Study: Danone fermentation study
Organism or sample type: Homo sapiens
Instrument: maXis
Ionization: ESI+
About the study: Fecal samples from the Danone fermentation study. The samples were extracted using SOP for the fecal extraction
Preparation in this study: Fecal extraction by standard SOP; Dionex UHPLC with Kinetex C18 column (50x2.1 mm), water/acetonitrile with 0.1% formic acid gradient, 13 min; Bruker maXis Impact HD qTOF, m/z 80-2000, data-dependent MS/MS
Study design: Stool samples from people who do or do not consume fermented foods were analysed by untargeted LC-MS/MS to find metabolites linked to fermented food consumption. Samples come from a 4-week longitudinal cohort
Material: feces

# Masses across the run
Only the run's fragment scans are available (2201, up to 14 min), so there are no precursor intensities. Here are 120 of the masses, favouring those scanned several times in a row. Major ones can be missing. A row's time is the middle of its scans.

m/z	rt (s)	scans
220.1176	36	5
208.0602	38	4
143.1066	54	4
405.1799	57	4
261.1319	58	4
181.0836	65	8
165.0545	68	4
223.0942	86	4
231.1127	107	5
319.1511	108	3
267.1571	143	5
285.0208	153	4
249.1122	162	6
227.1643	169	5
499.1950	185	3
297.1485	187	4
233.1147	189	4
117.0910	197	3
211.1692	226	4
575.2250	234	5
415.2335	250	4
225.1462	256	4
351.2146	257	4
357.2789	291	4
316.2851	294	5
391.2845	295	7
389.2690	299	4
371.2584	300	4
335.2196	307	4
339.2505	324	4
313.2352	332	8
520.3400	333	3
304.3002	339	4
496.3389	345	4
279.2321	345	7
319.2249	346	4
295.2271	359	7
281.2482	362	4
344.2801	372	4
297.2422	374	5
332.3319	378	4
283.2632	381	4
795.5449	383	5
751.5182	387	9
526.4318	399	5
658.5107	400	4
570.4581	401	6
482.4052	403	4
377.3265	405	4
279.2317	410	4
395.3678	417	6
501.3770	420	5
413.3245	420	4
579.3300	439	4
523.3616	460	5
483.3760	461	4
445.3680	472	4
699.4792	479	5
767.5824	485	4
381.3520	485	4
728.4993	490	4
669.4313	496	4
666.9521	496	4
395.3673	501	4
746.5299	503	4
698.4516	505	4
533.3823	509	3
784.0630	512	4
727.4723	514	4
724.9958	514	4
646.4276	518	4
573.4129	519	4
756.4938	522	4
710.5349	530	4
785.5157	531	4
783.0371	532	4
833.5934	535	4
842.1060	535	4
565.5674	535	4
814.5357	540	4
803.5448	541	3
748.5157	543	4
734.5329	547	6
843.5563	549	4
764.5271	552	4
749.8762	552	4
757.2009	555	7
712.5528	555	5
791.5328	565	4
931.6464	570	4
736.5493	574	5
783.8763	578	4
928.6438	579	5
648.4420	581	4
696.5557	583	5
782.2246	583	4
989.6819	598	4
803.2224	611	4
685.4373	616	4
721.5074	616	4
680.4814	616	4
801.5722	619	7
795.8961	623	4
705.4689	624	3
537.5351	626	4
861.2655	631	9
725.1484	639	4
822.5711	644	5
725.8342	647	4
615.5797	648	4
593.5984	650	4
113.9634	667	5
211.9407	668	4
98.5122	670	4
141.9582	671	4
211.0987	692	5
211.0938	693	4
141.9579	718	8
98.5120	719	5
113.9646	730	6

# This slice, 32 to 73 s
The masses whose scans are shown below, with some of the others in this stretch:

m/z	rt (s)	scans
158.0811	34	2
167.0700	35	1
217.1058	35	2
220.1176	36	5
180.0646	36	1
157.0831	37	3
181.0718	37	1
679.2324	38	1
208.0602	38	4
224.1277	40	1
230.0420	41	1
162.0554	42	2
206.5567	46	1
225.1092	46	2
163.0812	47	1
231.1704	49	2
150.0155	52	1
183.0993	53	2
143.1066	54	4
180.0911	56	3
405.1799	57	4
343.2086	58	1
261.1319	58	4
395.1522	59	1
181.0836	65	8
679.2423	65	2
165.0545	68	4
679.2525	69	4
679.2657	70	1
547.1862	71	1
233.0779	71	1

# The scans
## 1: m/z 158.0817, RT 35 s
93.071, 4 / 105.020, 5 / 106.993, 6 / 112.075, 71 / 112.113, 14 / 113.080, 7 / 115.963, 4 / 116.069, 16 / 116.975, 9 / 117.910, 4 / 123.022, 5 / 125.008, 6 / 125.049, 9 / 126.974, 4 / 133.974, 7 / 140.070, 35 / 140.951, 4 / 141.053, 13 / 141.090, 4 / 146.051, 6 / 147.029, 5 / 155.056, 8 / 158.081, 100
Ion formula probably C7H12NO3+. This scan alone may not settle the call.

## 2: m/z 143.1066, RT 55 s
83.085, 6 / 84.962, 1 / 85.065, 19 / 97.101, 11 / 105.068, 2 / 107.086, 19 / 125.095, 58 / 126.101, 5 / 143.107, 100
Ion C8H15O2+, likely [M+H]+ of C8H14O2; structure open. (p = 0.77).
Fragment ions:
- 143.107 precursor
- 125.095 C8H13O+ (loss of H2O)
- 107.086 C8H11+ (loss of 2 H2O)
- 97.101 C7H13+ (loss of CH2O2)
- 85.065 C5H9O+ (loss of C3H6O)
- 83.085 C6H11+ (loss of C2H4O2)

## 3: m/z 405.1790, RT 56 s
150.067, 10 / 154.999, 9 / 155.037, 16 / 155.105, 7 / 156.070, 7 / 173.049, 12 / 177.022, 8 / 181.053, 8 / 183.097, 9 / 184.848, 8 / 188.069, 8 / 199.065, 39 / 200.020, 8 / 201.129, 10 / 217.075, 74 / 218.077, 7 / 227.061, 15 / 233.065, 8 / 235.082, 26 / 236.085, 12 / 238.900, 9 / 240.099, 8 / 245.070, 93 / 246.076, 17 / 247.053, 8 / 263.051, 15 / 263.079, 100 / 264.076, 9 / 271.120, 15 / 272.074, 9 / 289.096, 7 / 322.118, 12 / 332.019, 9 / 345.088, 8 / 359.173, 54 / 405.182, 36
Ion formula probably C22H26N2NaO4+. This scan alone may not settle the call. (p = 0.76).
Fragment ions:
- 405.182 precursor
- 359.173 C21H24N2NaO2+ (loss of CH2O2)
- 322.118 C18H19NaO4+•
- 289.096 C16H14N2NaO2+
- 271.120 C17H16N2Na+
- 263.079 C14H12N2NaO2+
- 246.076 C13H12NO4+
- 240.099 C13H15NNaO2+
- 235.082 C10H14NNaO4+•
- 217.075 C15H9N2+
- 188.069 C9H11NNaO2+
- 155.105 C7H16NaO2+
- 150.067 C9H10O2+•

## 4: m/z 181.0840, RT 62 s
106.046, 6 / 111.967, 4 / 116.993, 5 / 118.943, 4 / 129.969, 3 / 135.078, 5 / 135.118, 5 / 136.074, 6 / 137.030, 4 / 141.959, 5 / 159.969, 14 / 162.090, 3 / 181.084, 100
Likely inorganic or metal-containing ion. This scan alone may not settle the call. (p = 0.77)

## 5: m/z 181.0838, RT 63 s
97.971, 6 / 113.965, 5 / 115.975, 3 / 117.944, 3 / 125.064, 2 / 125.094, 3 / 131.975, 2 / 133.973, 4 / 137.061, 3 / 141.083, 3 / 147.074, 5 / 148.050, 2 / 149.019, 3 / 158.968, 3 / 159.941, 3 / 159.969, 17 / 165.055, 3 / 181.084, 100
Likely inorganic or metal-containing ion. This scan alone may not settle the call. (p = 0.78)

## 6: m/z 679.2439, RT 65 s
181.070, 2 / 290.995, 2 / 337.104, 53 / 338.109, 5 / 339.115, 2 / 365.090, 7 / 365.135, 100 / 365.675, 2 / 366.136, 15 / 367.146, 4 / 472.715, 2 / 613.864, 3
Ion C35H35N8O5S+, likely [M+H]+ of C35H34N8O5S; structure open. This scan alone may not settle the call. (p = 0.70).
Ranked candidates for C35H34N8O5S [M+H]+:
- 19% [C-]#[N+]C(=Cc1cc2c(s1)-c1ccc(N(C)CCOC(=O)NCc3ccc(COc4nc(N)nc5nc[nH]c45)cc3)cc1C2(C)C)C(=O)OC
- 11% COC(=O)C(C#N)=Cc1cc2c(s1)-c1ccc(N(C)CCOC(=O)NCc3ccc(COc4nc(N)nc5nc[nH]c45)cc3)cc1C2(C)C
- 70% other

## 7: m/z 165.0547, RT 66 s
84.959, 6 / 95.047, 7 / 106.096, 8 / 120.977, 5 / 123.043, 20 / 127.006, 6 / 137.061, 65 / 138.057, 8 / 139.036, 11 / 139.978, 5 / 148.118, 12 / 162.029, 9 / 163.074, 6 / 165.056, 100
Composition C9H9O3+; not identified further. This scan alone may not settle the call. (p = 0.97).
Fragment ions:
- 165.056 precursor
- 137.061 C8H9O2+ (loss of CO)
- 123.043 C7H7O2+ (loss of C2H2O)

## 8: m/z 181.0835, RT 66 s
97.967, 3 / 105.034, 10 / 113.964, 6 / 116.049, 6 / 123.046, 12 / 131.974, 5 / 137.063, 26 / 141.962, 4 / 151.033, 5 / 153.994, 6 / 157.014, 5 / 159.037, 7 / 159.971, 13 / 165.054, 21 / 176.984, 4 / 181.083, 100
Likely inorganic or metal-containing ion. This scan alone may not settle the call. (p = 0.78)

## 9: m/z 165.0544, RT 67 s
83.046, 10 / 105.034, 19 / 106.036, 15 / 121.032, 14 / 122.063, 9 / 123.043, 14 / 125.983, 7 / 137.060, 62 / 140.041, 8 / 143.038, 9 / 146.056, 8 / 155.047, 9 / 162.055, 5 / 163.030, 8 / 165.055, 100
Composition C9H9O3+; not identified further.

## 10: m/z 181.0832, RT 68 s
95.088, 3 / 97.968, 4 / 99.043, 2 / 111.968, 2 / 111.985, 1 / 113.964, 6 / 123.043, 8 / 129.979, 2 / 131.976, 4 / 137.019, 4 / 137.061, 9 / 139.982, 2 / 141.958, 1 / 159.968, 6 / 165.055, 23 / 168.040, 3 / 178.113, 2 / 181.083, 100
Likely inorganic or metal-containing ion. This scan alone may not settle the call. (p = 0.77)

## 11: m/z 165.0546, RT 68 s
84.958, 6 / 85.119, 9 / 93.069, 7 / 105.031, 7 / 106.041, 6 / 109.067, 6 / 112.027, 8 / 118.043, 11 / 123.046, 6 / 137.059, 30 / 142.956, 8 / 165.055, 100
Composition C9H9O3+; not identified further.

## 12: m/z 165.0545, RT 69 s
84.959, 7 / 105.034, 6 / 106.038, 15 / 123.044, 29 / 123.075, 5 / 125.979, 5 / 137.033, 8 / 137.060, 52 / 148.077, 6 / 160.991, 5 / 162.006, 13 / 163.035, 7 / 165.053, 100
Precursor loses CO to 137.060, C2H2O to 123.044, C2H4O2 to 105.034. Fragments with one fitting formula: 123.044 C7H7O2+.

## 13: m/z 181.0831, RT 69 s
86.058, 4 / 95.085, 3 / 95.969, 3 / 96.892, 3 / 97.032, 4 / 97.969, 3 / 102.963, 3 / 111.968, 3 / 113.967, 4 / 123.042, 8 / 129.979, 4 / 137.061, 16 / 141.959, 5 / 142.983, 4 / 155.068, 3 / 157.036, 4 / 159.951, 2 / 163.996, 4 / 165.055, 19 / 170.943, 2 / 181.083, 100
Ion formula probably C8H14NaO3+. Another ion of the same compound would help confirm this.

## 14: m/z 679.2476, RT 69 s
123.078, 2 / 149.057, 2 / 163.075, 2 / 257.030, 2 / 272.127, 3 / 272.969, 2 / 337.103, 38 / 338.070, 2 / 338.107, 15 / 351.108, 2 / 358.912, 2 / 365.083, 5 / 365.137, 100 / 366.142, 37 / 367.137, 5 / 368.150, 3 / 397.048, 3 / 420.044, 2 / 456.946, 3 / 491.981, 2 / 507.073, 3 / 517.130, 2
Tentative formulas, best first: C33H40N2NaO12+ 0.12.

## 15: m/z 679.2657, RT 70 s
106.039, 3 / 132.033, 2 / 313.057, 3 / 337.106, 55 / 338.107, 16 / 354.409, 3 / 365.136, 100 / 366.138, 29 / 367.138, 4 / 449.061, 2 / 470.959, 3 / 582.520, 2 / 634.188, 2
Unassigned.

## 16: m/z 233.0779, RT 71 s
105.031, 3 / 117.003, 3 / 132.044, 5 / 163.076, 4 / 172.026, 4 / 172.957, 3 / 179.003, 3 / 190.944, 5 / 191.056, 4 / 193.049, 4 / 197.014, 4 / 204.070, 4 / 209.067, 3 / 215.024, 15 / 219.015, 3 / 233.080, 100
Ion formula probably C11H14NaO4+. This scan alone may not settle the call.

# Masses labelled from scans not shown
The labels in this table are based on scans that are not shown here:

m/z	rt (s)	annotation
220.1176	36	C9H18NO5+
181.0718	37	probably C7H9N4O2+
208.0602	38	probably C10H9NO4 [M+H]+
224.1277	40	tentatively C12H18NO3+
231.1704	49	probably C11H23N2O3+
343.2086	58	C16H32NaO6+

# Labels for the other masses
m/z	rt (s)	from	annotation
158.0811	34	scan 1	tentatively C7H12NO3+
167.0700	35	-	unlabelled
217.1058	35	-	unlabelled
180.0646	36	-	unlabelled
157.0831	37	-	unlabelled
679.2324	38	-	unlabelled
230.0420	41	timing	probably [M+Na]+ of the molecule that gives 208.0602 (C10H9NO4)
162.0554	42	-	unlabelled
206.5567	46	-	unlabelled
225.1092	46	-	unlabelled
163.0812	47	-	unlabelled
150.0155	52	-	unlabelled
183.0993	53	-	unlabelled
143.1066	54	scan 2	probably C8H14O2 [M+H]+
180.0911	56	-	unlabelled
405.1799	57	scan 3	tentatively C22H26N2NaO4+
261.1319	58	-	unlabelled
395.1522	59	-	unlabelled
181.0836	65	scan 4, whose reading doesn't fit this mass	unlabelled
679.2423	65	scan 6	probably C35H34N8O5S [M+H]+
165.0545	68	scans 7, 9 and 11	probably C9H9O3+
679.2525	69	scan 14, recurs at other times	unlabelled (perhaps background, or a peak's tail)
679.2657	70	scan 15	unlabelled
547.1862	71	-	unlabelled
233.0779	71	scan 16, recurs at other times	tentatively C11H14NaO4+ (perhaps background, or a peak's tail)

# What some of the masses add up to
- At 38 s, 2 masses probably come from one molecule, C10H9NO4: 208.0602 [M+H]+ and 230.0420 [M+Na]+.